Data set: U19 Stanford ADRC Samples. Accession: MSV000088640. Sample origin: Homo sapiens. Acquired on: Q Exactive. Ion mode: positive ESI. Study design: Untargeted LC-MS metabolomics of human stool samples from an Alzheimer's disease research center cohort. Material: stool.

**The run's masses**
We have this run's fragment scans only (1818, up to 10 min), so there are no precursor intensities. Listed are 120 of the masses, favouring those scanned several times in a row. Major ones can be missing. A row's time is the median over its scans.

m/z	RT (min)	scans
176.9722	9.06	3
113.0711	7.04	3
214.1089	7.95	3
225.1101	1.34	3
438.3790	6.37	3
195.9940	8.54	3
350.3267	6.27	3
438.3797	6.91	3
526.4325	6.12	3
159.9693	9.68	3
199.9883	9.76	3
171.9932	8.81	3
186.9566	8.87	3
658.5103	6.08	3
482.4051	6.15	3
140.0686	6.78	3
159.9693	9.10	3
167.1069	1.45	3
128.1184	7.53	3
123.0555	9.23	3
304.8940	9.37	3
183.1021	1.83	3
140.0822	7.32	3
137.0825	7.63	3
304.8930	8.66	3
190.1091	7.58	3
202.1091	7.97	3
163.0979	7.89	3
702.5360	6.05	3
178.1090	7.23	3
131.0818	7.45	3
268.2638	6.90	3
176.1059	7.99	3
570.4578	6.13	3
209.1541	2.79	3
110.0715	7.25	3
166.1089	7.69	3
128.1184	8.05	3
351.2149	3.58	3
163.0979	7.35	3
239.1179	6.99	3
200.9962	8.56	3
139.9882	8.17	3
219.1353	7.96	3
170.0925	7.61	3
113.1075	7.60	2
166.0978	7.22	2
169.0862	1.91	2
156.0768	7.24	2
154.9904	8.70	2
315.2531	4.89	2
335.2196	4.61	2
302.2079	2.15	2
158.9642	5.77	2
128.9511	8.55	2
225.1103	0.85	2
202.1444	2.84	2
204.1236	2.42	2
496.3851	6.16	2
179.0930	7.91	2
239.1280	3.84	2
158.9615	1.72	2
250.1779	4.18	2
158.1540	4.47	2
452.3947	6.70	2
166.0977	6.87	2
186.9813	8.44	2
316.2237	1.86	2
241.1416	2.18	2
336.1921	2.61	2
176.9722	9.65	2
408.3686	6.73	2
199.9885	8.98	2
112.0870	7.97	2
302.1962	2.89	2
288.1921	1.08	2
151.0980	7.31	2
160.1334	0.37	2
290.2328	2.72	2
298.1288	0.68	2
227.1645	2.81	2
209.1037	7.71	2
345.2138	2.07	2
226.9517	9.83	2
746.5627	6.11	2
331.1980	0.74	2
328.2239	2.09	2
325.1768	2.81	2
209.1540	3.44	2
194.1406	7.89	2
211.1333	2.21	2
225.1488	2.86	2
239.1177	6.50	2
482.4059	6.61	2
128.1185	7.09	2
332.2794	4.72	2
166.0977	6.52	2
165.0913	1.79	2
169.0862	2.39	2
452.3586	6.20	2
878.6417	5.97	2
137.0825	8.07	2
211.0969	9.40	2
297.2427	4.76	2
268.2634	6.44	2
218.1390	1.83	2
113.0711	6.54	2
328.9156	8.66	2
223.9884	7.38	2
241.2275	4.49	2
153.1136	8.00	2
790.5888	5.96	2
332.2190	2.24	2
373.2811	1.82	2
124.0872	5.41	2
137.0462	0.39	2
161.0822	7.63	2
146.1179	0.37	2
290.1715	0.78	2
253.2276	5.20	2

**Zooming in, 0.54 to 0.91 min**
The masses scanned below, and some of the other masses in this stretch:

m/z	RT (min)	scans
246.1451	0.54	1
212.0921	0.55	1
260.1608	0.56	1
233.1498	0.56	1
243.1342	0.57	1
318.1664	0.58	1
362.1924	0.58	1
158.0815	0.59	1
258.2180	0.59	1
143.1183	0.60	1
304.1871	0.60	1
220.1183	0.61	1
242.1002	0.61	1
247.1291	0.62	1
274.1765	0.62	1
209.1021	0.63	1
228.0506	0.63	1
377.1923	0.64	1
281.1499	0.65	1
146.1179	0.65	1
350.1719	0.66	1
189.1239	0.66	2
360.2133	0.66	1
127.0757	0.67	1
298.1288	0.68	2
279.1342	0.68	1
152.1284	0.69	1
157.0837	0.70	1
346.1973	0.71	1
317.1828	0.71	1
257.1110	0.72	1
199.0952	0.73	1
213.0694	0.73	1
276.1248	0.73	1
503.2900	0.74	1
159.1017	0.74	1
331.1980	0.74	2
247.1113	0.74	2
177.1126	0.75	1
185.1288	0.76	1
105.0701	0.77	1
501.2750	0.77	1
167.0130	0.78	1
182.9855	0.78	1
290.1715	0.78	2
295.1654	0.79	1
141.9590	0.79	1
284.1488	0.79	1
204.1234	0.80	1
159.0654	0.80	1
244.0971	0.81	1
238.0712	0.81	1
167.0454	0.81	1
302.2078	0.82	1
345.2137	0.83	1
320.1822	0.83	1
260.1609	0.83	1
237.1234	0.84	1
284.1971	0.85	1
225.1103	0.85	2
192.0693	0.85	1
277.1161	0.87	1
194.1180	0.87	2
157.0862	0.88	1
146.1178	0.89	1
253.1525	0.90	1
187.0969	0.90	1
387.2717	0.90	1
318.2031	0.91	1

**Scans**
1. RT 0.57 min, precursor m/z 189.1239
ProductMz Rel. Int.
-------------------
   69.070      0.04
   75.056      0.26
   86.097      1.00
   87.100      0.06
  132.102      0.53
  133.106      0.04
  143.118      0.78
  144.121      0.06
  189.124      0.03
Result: Likely formula C8H16N2O3 ([M+H]+, ion C8H17N2O3+). Estimated probability 0.96. Likely class: Carboxylic acids and derivatives.
Annotated peaks:
m/z 75.056 C2H7N2O+ loss of C6H10O2
m/z 86.097 C5H12N+ loss of C3H5NO3
m/z 132.102 C6H14NO2+ loss of C2H3NO
m/z 143.118 C7H15N2O+ loss of CH2O2
m/z 189.124 C8H17N2O3+ (precursor)
Structure candidates for C8H16N2O3 [M+H]+, most likely first:
Gly-Ile, CCC(C)C(NC(=O)CN)C(=O)O: 15%
Gly-Leu, CC(C)CC(NC(=O)CN)C(=O)O: 12%
other: 73%

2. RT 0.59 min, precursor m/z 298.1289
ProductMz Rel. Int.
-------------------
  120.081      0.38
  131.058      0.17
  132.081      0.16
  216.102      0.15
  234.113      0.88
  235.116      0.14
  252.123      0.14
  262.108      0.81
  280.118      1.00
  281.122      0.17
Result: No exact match. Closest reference: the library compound, O=CC(NC(Cc1ccccc1)C(=O)O)C(O)C(O)C(O)CO ([M+H]+ 328.1391), shifted by -30.0106 (-CH2O). Ion C14H20NO6+, neutral C14H19NO6. The link is tentative.
Annotated peaks:
m/z 120.081 C8H10N+ loss of C6H10O6
m/z 132.081 C9H10N+ loss of C5H10O6
m/z 216.102 C13H14NO2+
m/z 234.113 C13H16NO3+ loss of CH2O2 + H2O
m/z 252.123 C13H18NO4+ loss of CH2O2
m/z 262.108 C14H16NO4+ loss of 2 H2O
m/z 280.118 C14H18NO5+ loss of H2O

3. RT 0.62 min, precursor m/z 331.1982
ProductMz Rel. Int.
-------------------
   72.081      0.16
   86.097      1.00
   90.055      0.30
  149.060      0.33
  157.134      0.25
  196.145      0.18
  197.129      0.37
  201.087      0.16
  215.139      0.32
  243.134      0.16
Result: Likely formula C14H26N4O5 ([M+H]+, ion C14H27N4O5+). Estimated probability 0.96.
Annotated peaks:
m/z 72.081 C4H10N+
m/z 86.097 C5H12N+
m/z 90.055 C3H8NO2+
m/z 149.060 C9H9O2+
m/z 157.134 C8H17N2O+ loss of C6H10N2O4
m/z 196.145 C10H18N3O+ loss of C4H9NO4
m/z 197.129 C10H17N2O2+ loss of C4H10N2O3
m/z 201.087 C8H13N2O4+ loss of C6H14N2O
m/z 215.139 C10H19N2O3+ loss of C4H8N2O2
m/z 243.134 C11H19N2O4+ loss of C3H8N2O
Structure candidates for C14H26N4O5 [M+H]+, most likely first:
Gln-Leu-Ala, CC(C)CC(NC(=O)C(N)CCC(N)=O)C(=O)NC(C)C(=O)O: 23%
Gln-Ile-Ala, CCC(C)C(NC(=O)C(N)CCC(N)=O)C(=O)NC(C)C(=O)O: 3%
other: 74%

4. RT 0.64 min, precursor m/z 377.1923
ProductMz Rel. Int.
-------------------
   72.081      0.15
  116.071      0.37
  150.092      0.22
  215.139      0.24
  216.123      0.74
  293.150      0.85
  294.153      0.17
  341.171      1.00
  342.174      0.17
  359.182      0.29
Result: Likely formula C16H28N2O8 ([M+H]+, ion C16H29N2O8+). Estimated probability 0.90. Likely class: Carboxylic acids and derivatives.
Annotated peaks:
m/z 72.081 C4H10N+
m/z 116.071 C5H10NO2+
m/z 150.092 C9H12NO+
m/z 215.139 C10H19N2O3+ loss of C6H10O5
m/z 216.123 C10H18NO4+ loss of C6H11NO4
m/z 293.150 C15H21N2O4+
m/z 341.171 C16H25N2O6+ loss of 2 H2O
m/z 359.182 C16H27N2O7+ loss of H2O
Structure candidates for C16H28N2O8 [M+H]+, most likely first:
CC(C)C(NCC(=O)C(O)C(O)C(O)CO)C(=O)N1CCCC1C(=O)O (in silico): 9%
CC(C)C(NCC1(O)OC(CO)C(O)C1O)C(=O)N1CCCC1C(=O)O (in silico): 5%
other: 86%

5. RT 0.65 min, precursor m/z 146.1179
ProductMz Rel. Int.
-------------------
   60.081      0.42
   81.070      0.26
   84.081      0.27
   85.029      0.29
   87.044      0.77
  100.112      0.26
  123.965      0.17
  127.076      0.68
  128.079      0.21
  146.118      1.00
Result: The ion is C7H16NO2+. Estimated probability 0.99.
Annotated peaks:
m/z 60.081 C3H10N+ loss of C4H6O2
m/z 81.070 C6H9+
m/z 84.081 C5H10N+ loss of C2H6O2
m/z 87.044 C4H7O2+ loss of C3H9N
m/z 100.112 C6H14N+ loss of CH2O2
m/z 146.118 C7H16NO2+ (precursor)

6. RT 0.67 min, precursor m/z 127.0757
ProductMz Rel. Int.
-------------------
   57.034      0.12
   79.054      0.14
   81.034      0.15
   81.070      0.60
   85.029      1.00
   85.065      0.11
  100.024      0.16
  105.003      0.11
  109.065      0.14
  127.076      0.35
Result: The ion is C7H11O2+. Estimated probability 1.00.
Annotated peaks:
m/z 57.034 C3H5O+ loss of C4H6O
m/z 79.054 C6H7+ loss of CH4O2
m/z 81.034 C5H5O+ loss of C2H6O
m/z 81.070 C6H9+ loss of CH2O2
m/z 85.029 C4H5O2+ loss of C3H6
m/z 85.065 C5H9O+ loss of C2H2O
m/z 109.065 C7H9O+ loss of H2O
m/z 127.076 C7H11O2+ (precursor)

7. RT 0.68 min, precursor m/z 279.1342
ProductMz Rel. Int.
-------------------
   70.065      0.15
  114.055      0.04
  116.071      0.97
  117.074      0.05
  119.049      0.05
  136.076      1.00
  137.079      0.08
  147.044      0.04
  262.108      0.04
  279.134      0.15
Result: Neutral formula C14H18N2O4 ([M+H]+); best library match tyrosyl-proline, SMILES NC(Cc1ccc(O)cc1)C(=O)N1CCCC1C(=O)O. Compound class: Carboxylic acids and derivatives.
Annotated peaks:
m/z 70.065 C4H8N+ pyrrolinium (proline/pyrrolidine immonium)
m/z 114.055 C5H8NO2+ (piece *N1CCCC1C(=O)O)
m/z 116.071 C5H10NO2+ (piece *N1CCCC1C(=O)O)
m/z 119.049 C8H7O+ loss of C6H12N2O3
m/z 136.076 C8H10NO+ tyrosine immonium
m/z 147.044 C9H7O2+ loss of C5H12N2O2
m/z 262.108 C14H16NO4+ loss of NH3
m/z 279.134 C14H19N2O4+ (precursor)

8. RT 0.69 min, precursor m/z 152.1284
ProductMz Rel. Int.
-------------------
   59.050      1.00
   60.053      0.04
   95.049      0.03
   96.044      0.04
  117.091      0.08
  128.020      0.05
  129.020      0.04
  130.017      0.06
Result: Likely formula C6H14O3 ([M+NH4]+, ion C6H18NO3+). Estimated probability 0.95. Likely class: Organooxygen compounds.
Annotated peaks:
m/z 59.050 C3H7O+
m/z 117.091 C6H13O2+ loss of H2O + NH3
Structure candidates for C6H14O3 [M+NH4]+, most likely first:
poly(propylene glycol) macromolecule, CC(O)COC(C)CO: 11%
1,1'-oxydi-2-propanol, CC(O)COCC(C)O: 7%
other: 82%

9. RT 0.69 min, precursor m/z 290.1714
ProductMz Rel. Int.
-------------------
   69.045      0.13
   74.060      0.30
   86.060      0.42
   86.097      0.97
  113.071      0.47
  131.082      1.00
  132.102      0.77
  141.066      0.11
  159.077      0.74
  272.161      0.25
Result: Likely formula C12H23N3O5 ([M+H]+, ion C12H24N3O5+). Estimated probability 0.98. Likely class: Carboxylic acids and derivatives.
Annotated peaks:
m/z 69.045 C3H5N2+
m/z 74.060 C3H8NO+
m/z 86.060 C4H8NO+
m/z 86.097 C5H12N+
m/z 113.071 C5H9N2O+ loss of C7H15NO4
m/z 131.082 C5H11N2O2+ loss of C7H13NO3
m/z 132.102 C6H14NO2+ loss of C6H10N2O3
m/z 141.066 C6H9N2O2+ loss of C6H15NO3
m/z 159.077 C6H11N2O3+ loss of C6H13NO2
m/z 272.161 C12H22N3O4+ loss of H2O
Structure candidates for C12H23N3O5 [M+H]+, most likely first:
Gly-Thr-Leu, CC(C)CC(NC(=O)C(NC(=O)CN)C(C)O)C(=O)O: 12%
Ser-Ala-Leu, CC(C)CC(NC(=O)C(C)NC(=O)C(N)CO)C(=O)O: 3%
other: 85%

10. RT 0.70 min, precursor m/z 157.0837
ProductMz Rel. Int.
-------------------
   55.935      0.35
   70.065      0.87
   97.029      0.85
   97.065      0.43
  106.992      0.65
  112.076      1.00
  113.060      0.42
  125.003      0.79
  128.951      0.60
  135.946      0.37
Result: Elutes with scan 8, and together they fit one molecule, C6H14O3, as [M+NH4]+ there and [M+Na]+ here. Without that clue: By mass alone: 113.060 C6H9O2+, 112.076 C6H10NO+, 97.029 C5H5O2+.

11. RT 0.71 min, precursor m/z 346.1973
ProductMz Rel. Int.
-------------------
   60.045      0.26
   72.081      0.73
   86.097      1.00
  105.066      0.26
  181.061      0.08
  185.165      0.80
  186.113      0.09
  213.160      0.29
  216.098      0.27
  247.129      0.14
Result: Likely formula C15H27N3O6 ([M+H]+, ion C15H28N3O6+). Estimated probability 0.99. Likely class: Polypeptides.
Annotated peaks:
m/z 60.045 C2H6NO+
m/z 72.081 C4H10N+
m/z 86.097 C5H12N+
m/z 105.066 C3H9N2O2+
m/z 181.061 C8H9N2O3+
m/z 185.165 C10H21N2O+ loss of C5H7NO5
m/z 186.113 C9H16NO3+ loss of C6H12N2O3
m/z 213.160 C11H21N2O2+ loss of C4H7NO4
m/z 216.098 C8H14N3O4+ loss of C7H14O2
m/z 247.129 C10H19N2O5+ loss of C5H9NO
Structure candidates for C15H27N3O6 [M+H]+, most likely first:
Val-Leu-Asp, CC(C)CC(NC(=O)C(N)C(C)C)C(=O)NC(CC(=O)O)C(=O)O: 11%
Val-Ile-Asp, CCC(C)C(NC(=O)C(N)C(C)C)C(=O)NC(CC(=O)O)C(=O)O: 5%
Leu-Val-Asp, CC(C)CC(N)C(=O)NC(C(=O)NC(CC(=O)O)C(=O)O)C(C)C: 3%
other: 81%

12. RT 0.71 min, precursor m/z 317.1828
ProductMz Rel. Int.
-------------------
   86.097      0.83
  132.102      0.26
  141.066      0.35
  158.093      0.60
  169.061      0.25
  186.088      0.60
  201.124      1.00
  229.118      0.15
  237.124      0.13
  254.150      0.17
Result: Likely formula C13H24N4O5 ([M+H]+, ion C13H25N4O5+). Estimated probability 0.91.
Annotated peaks:
m/z 86.097 C5H12N+
m/z 132.102 C6H14NO2+ loss of C7H11N3O3
m/z 141.066 C6H9N2O2+ loss of C7H16N2O3
m/z 158.093 C6H12N3O2+ loss of C7H13NO3
m/z 169.061 C7H9N2O3+ loss of C6H16N2O2
m/z 186.088 C7H12N3O3+ loss of C6H13NO2
m/z 201.124 C9H17N2O3+ loss of C4H8N2O2
m/z 229.118 C10H17N2O4+ loss of C3H8N2O
m/z 237.124 C12H17N2O3+
m/z 254.150 C12H20N3O3+ loss of CH5NO2

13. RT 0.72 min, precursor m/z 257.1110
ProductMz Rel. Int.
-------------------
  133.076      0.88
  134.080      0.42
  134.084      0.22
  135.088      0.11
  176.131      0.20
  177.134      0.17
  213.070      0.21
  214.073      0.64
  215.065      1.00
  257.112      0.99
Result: The ion is C9H18N2NaO5+. Another ion of the same compound would help confirm this.

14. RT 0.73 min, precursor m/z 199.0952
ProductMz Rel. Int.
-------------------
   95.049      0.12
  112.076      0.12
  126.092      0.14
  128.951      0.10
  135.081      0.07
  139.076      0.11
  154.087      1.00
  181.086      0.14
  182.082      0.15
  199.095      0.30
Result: Ion formula probably C8H16NaO4+. Another ion of the same compound would help confirm this. Some main peaks are unassigned, so the spectrum may be mixed.

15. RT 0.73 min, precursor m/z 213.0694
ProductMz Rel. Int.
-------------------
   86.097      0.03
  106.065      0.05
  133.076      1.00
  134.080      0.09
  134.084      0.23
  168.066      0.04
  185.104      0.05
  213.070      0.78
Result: Likely formula C9H12N2O2S ([M+H]+, ion C9H13N2O2S+). Estimated probability 0.98.
Annotated peaks:
m/z 106.065 C7H8N+ loss of C2H5NO2S
m/z 133.076 C8H9N2+ loss of CH4O2S
m/z 134.084 C8H10N2+•
m/z 213.070 C9H13N2O2S+ (precursor)

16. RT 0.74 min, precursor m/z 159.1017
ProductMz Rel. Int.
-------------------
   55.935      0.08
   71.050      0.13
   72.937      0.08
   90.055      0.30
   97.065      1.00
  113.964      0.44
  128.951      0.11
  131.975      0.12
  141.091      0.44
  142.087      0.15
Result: Likely formula C8H14O3 ([M+H]+, ion C8H15O3+). Estimated probability 0.95.
Annotated peaks:
m/z 71.050 C4H7O+ loss of C4H8O2
m/z 97.065 C6H9O+ loss of C2H6O2
m/z 141.091 C8H13O2+ loss of H2O

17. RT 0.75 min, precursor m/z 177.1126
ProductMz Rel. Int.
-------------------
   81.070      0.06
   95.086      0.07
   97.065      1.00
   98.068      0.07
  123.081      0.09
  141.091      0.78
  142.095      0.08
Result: Likely formula C8H16O4 ([M+H]+, ion C8H17O4+). Estimated probability 0.97.
Annotated peaks:
m/z 81.070 C6H9+
m/z 95.086 C7H11+
m/z 97.065 C6H9O+
m/z 123.081 C8H11O+ loss of 3 H2O
m/z 141.091 C8H13O2+ loss of 2 H2O
Structure candidates for C8H16O4 [M+H]+, most likely first:
CC(O)C1(O)CCC(O)OC1C (in silico): 18%
2,3-Dihydropyrenophorolic acid, CC(O)CCC(O)CCC(=O)O: 4%
other: 78%

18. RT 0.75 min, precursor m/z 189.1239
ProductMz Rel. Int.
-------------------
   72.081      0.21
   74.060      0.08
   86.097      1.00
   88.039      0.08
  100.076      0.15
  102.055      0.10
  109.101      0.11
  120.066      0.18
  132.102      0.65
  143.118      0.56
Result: Likely formula C8H16N2O3 ([M+H]+, ion C8H17N2O3+). Estimated probability 0.94. Likely class: Carboxylic acids and derivatives.
Annotated peaks:
m/z 72.081 C4H10N+ loss of C4H7NO3
m/z 74.060 C3H8NO+ loss of C5H9NO2
m/z 86.097 C5H12N+ loss of C3H5NO3
m/z 88.039 C3H6NO2+ loss of C5H11NO
m/z 100.076 C5H10NO+ loss of C3H7NO2
m/z 102.055 C4H8NO2+ loss of C4H9NO
m/z 120.066 C4H10NO3+ loss of C4H7N
m/z 132.102 C6H14NO2+ loss of C2H3NO
m/z 143.118 C7H15N2O+ loss of CH2O2
Structure candidates for C8H16N2O3 [M+H]+, most likely first:
Gly-Ile, CCC(C)C(NC(=O)CN)C(=O)O: 14%
Gly-Leu, CC(C)CC(NC(=O)CN)C(=O)O: 7%
other: 79%

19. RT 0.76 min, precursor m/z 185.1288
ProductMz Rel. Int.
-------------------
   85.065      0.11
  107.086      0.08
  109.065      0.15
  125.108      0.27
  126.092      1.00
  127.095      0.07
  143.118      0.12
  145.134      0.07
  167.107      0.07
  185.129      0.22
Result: Likely formula C9H16N2O2 ([M+H]+, ion C9H17N2O2+). Estimated probability 0.89.
Annotated peaks:
m/z 85.065 C5H9O+ loss of C4H8N2O
m/z 107.086 C8H11+ loss of CH6N2O2
m/z 109.065 C7H9O+ loss of C2H8N2O
m/z 125.108 C7H13N2+ loss of C2H4O2
m/z 126.092 C7H12NO+ loss of C2H5NO
m/z 143.118 C7H15N2O+ loss of C2H2O
m/z 185.129 C9H17N2O2+ (precursor)
Structure candidates for C9H16N2O2 [M+H]+, most likely first:
N-[3-(2-oxopyrrolidin-1-yl)propyl]acetamide, CC(=O)NCCCN1CCCC1=O: 27%
N-(4-acetamidobutyl)prop-2-enamide, C=CC(=O)NCCCCNC(C)=O (in silico): 4%
other: 69%

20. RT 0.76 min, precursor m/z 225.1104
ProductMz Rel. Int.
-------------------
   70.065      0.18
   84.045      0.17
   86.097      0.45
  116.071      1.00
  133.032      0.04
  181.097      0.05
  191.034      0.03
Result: By mass alone: 116.071 C5H10NO2+, 86.097 C5H12N+, 70.065 C4H8N+. Commonly read as 86.097 (leucine or isoleucine immonium), 70.065 (proline immonium), though other structures fit.

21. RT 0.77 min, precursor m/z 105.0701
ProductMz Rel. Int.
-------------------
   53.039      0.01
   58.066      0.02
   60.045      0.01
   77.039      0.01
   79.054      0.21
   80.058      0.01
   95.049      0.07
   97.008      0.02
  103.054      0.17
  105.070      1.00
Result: The ion is C8H9+.

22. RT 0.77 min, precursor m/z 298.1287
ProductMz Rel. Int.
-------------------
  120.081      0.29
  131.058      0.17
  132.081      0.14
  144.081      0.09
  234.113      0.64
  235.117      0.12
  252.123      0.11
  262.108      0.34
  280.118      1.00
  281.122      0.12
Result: Likely formula C14H19NO6 ([M+H]+, ion C14H20NO6+). Estimated probability 0.96. Likely class: Carboxylic acids and derivatives.
Annotated peaks:
m/z 120.081 C8H10N+ loss of C6H10O6
m/z 132.081 C9H10N+ loss of C5H10O6
m/z 144.081 C10H10N+ loss of C4H10O6
m/z 234.113 C13H16NO3+ loss of CH2O2 + H2O
m/z 252.123 C13H18NO4+ loss of CH2O2
m/z 262.108 C14H16NO4+ loss of 2 H2O
m/z 280.118 C14H18NO5+ loss of H2O
Structure candidates for C14H19NO6 [M+H]+, most likely first:
O=C(O)C(Cc1ccccc1)NCC1(O)OCC(O)C1O: 24%
O=C(O)C(Cc1ccccc1)NCC(=O)C(O)C(O)CO: 19%
other: 57%

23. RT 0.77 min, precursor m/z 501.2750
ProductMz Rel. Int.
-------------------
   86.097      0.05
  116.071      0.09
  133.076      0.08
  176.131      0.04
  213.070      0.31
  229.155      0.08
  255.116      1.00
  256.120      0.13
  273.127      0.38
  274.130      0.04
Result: By mass alone: 133.076 C8H9N2+, 116.071 C5H10NO2+, 86.097 C5H12N+.

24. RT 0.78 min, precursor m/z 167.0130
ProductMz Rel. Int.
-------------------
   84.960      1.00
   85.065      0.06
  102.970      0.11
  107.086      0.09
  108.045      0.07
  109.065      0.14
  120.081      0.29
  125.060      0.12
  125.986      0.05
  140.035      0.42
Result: Likely calcium adduct ion: CaC5H7N2O2+. Estimated probability 0.54.

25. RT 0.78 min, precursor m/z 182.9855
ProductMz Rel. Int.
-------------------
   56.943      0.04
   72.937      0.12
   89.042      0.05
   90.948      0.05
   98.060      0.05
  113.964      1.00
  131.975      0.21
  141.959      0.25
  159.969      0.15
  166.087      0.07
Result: Likely inorganic or metal-containing ion. Estimated probability 0.80.

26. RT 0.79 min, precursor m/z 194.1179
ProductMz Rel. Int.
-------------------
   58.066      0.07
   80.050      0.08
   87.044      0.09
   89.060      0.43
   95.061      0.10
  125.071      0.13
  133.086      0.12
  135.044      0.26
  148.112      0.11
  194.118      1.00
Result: Likely formula C11H15NO2 ([M+H]+, ion C11H16NO2+). Estimated probability 0.83.
Annotated peaks:
m/z 58.066 C3H8N+ loss of C8H8O2
m/z 80.050 C5H6N+ loss of C6H10O2
m/z 87.044 C4H7O2+ loss of C7H9N
m/z 135.044 C8H7O2+ loss of C3H9N
m/z 148.112 C10H14N+ loss of CH2O2
m/z 194.118 C11H16NO2+ (precursor)
Structure candidates for C11H15NO2 [M+H]+, most likely first:
4-[2-(methylamino)propyl]benzoic acid, CNC(C)Cc1ccc(C(=O)O)cc1: 21%
other: 79%

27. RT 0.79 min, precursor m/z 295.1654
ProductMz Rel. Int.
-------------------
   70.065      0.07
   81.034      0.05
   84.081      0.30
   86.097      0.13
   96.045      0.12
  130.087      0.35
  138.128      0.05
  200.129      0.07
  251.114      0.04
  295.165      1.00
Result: The ion is C15H23N2O4+. Estimated probability 0.92. Likely class: Carboxylic acids and derivatives.
Annotated peaks:
m/z 70.065 C4H8N+
m/z 81.034 C5H5O+
m/z 84.081 C5H10N+
m/z 86.097 C5H12N+
m/z 96.045 C5H6NO+ loss of C10H17NO3
m/z 130.087 C6H12NO2+ loss of C9H11NO2
m/z 138.128 C9H16N+ loss of C6H7NO4
m/z 200.129 C10H18NO3+ loss of C5H5NO
m/z 295.165 C15H23N2O4+ (precursor)

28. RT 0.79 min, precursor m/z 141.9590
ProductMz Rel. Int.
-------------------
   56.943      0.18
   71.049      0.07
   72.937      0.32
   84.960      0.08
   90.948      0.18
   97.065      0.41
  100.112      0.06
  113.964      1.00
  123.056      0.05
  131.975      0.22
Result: Likely iron adduct ion: FeC3H4NO2+. Estimated probability 0.97.

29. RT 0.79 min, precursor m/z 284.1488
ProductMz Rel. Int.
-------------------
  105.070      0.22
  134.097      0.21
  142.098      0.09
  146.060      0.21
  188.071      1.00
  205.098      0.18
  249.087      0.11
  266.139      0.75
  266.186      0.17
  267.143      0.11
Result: Likely formula C14H21NO5 ([M+H]+, ion C14H22NO5+). Estimated probability 0.83.
Annotated peaks:
m/z 105.070 C8H9+ loss of C6H13NO5
m/z 134.097 C9H12N+ loss of C5H10O5
m/z 146.060 C9H8NO+
m/z 188.071 C11H10NO2+
m/z 266.139 C14H20NO4+ loss of H2O

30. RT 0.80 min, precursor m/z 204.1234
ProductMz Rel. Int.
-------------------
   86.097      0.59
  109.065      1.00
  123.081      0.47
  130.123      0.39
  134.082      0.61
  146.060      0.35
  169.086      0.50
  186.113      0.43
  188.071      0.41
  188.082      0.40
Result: The ion is C9H18NO4+. Estimated probability 0.99.
Annotated peaks:
m/z 109.065 C7H9O+
m/z 123.081 C8H11O+
m/z 169.086 C9H13O3+ loss of H2O + NH3
m/z 186.113 C9H16NO3+ loss of H2O

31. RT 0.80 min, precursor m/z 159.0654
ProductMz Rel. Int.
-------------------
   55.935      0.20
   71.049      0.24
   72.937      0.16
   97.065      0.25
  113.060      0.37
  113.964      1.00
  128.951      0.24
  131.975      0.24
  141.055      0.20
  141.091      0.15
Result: Likely formula C7H10O4 ([M+H]+, ion C7H11O4+). Some main peaks are unassigned, so the spectrum may be mixed.

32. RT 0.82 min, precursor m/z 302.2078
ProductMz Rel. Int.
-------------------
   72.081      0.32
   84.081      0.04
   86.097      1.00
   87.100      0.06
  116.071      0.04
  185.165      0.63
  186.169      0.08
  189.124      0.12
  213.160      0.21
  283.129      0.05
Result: Tentatively Ile-Val-Ala, CCC(C)C(N)C(=O)NC(C(=O)NC(C)C(=O)O)C(C)C or a related isomer (C14H27N3O4, [M+H]+). Estimated probability 0.51.
Annotated peaks:
m/z 72.081 C4H10N+
m/z 84.081 C5H10N+
m/z 86.097 C5H12N+
m/z 185.165 C10H21N2O+ loss of C4H7NO3
m/z 189.124 C8H17N2O3+ loss of C6H11NO
m/z 213.160 C11H21N2O2+ loss of C3H7NO2
Structure candidates for C14H27N3O4 [M+H]+, most likely first:
Ile-Val-Ala, CCC(C)C(N)C(=O)NC(C(=O)NC(C)C(=O)O)C(C)C: 24%
Val-Ile-Ala, CCC(C)C(NC(=O)C(N)C(C)C)C(=O)NC(C)C(=O)O: 4%
Leu-Val-Ala, CC(C)CC(N)C(=O)NC(C(=O)NC(C)C(=O)O)C(C)C: 3%
other: 69%

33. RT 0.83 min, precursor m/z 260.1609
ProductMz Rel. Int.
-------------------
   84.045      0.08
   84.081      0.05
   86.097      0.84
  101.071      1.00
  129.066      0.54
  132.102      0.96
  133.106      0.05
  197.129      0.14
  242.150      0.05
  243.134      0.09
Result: Likely formula C11H21N3O4 ([M+H]+, ion C11H22N3O4+). Estimated probability 0.98. Likely class: Carboxylic acids and derivatives.
Annotated peaks:
m/z 84.045 C4H6NO+ loss of C7H16N2O3
m/z 84.081 C5H10N+ loss of C6H12N2O4
m/z 86.097 C5H12N+ loss of C6H10N2O4
m/z 101.071 C4H9N2O+ loss of C7H13NO3
m/z 129.066 C5H9N2O2+ loss of C6H13NO2
m/z 132.102 C6H14NO2+ loss of C5H8N2O2
m/z 197.129 C10H17N2O2+ loss of CH5NO2
m/z 242.150 C11H20N3O3+ loss of H2O
m/z 243.134 C11H19N2O4+ loss of NH3

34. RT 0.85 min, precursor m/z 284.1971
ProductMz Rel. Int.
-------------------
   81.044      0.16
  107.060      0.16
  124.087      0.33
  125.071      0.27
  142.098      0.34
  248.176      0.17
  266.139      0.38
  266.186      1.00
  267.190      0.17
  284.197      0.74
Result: Likely formula C14H25N3O3 ([M+H]+, ion C14H26N3O3+). Estimated probability 0.76.
Annotated peaks:
m/z 81.044 C4H5N2+
m/z 107.060 C6H7N2+ loss of C8H19NO3
m/z 124.087 C6H10N3+ loss of C8H16O3
m/z 125.071 C6H9N2O+ loss of C8H17NO2
m/z 142.098 C6H12N3O+ loss of C8H14O2
m/z 248.176 C14H22N3O+ loss of 2 H2O
m/z 266.186 C14H24N3O2+ loss of H2O
m/z 284.197 C14H26N3O3+ (precursor)

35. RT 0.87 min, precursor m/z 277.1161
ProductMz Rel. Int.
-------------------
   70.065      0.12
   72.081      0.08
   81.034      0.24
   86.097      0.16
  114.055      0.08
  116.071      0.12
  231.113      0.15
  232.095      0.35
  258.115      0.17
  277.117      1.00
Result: Likely formula C12H18N2O4 ([M+Na]+, ion C12H18N2NaO4+). Estimated probability 0.81. Likely class: Carboxylic acids and derivatives. A better scan would help confirm this.
Annotated peaks:
m/z 70.065 C4H8N+
m/z 72.081 C4H10N+
m/z 81.034 C5H5O+ loss of C7H13N2NaO3
m/z 86.097 C5H12N+ loss of C7H6NNaO4
m/z 114.055 C5H8NO2+ loss of C7H10NNaO2
m/z 116.071 C5H10NO2+ loss of C7H8NNaO2
m/z 232.095 C11H15NNaO3+ loss of CH3NO
m/z 277.117 C12H18N2NaO4+ (precursor)

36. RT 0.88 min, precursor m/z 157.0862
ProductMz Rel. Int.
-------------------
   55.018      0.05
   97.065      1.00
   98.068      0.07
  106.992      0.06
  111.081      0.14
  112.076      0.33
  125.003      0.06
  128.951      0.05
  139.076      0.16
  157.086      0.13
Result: Likely formula C8H12O3 ([M+H]+, ion C8H13O3+). A better scan would help confirm this. Estimated probability 0.77.
Annotated peaks:
m/z 55.018 C3H3O+ loss of C5H10O2
m/z 97.065 C6H9O+ loss of C2H4O2
m/z 111.081 C7H11O+ loss of CH2O2
m/z 139.076 C8H11O2+ loss of H2O
m/z 157.086 C8H13O3+ (precursor)

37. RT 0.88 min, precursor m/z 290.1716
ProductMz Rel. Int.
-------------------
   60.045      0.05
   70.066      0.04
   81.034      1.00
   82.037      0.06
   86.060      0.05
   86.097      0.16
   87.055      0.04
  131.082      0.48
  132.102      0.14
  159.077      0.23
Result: Likely formula C12H23N3O5 ([M+H]+, ion C12H24N3O5+). Estimated probability 0.96.
Annotated peaks:
m/z 60.045 C2H6NO+
m/z 81.034 C5H5O+
m/z 86.060 C4H8NO+
m/z 86.097 C5H12N+
m/z 87.055 C3H7N2O+
m/z 131.082 C5H11N2O2+ loss of C7H13NO3
m/z 132.102 C6H14NO2+ loss of C6H10N2O3
m/z 159.077 C6H11N2O3+ loss of C6H13NO2

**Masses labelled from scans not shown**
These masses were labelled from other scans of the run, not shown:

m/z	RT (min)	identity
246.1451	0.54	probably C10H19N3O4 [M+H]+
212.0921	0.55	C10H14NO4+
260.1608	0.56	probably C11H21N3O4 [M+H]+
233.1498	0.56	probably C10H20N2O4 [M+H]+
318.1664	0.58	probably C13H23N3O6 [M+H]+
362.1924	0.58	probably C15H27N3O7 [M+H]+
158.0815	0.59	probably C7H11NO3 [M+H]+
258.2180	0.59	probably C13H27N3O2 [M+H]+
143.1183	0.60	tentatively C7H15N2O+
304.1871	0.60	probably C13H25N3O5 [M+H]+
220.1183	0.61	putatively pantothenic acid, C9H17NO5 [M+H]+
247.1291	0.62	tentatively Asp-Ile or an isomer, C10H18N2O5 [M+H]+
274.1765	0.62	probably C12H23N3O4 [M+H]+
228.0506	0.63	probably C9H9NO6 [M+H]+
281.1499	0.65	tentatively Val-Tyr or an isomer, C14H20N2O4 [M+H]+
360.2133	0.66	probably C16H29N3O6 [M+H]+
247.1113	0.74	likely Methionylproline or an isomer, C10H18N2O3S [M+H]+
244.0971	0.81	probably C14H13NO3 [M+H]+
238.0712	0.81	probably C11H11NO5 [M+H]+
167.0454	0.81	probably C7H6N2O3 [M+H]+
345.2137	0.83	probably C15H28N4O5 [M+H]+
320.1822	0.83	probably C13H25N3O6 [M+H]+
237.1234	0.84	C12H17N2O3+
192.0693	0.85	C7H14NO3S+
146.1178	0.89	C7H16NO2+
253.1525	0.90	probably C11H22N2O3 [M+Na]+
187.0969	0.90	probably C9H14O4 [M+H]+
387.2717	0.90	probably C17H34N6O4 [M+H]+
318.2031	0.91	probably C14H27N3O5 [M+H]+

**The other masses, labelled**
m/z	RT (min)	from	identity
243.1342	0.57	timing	probably [M+H-NH3]+ of the molecule that gives 260.1608 (C11H21N3O4)
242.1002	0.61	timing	probably [M+Na]+ of the molecule that gives 220.1183 (putatively pantothenic acid)
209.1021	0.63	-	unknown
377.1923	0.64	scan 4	probably C16H28N2O8 [M+H]+
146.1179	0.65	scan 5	C7H16NO2+
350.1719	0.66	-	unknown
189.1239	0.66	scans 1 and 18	probably C8H16N2O3 [M+H]+
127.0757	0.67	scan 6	C7H11O2+
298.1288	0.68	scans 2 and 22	probably C14H19NO6 [M+H]+
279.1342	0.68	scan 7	putatively tyrosyl-proline, C14H18N2O4 [M+H]+
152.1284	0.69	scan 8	probably C6H14O3 [M+NH4]+
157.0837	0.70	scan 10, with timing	probably [M+Na]+ of the molecule that gives 152.1284 (C6H14O3)
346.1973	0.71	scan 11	probably C15H27N3O6 [M+H]+
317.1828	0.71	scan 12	probably C13H24N4O5 [M+H]+
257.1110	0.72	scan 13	probably C9H18N2NaO5+
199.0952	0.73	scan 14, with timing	probably [M+Na]+ of the molecule that gives 177.1126 (C8H16O4)
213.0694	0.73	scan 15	probably C9H12N2O2S [M+H]+
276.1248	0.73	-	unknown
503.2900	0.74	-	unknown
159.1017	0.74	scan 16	probably C8H14O3 [M+H]+
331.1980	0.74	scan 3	probably C14H26N4O5 [M+H]+
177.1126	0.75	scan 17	probably C8H16O4 [M+H]+
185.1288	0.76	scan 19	probably C9H16N2O2 [M+H]+
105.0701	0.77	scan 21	probably C8H9+
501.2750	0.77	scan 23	unknown
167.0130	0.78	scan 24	probably a calcium adduct ion
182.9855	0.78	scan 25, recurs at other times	probably an inorganic or metal-containing ion (perhaps background, or a peak's tail)
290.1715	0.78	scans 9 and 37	probably C12H23N3O5 [M+H]+
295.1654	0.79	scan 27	C15H23N2O4+
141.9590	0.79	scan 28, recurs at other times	probably an iron adduct ion (perhaps background, or a peak's tail)
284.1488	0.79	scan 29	probably C14H21NO5 [M+H]+
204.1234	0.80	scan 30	C9H18NO4+
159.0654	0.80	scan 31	probably C7H10O4 [M+H]+ (the spectrum may be mixed)
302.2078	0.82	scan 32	tentatively Ile-Val-Ala or an isomer, C14H27N3O4 [M+H]+
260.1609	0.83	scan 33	probably C11H21N3O4 [M+H]+
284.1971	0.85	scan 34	probably C14H25N3O3 [M+H]+
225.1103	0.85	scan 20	unknown
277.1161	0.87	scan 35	probably C12H18N2O4 [M+Na]+
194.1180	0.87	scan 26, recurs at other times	probably C11H15NO2 [M+H]+ (perhaps background, or a peak's tail)
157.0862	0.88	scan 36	probably C8H12O3 [M+H]+

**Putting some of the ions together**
- At 0.56 min, 2 masses probably come from one molecule, C11H21N3O4: 260.1608 [M+H]+ and 243.1342 [M+H-NH3]+.
- At 0.61 min, 2 masses probably come from one molecule, putatively pantothenic acid (C9H17NO5): 220.1183 [M+H]+ and 242.1002 [M+Na]+.
- At 0.69 min, 2 masses probably come from one molecule, C6H14O3: 152.1284 [M+NH4]+ and 157.0837 [M+Na]+.
- At 0.75 min, 2 masses probably come from one molecule, C8H16O4: 177.1126 [M+H]+ and 199.0952 [M+Na]+.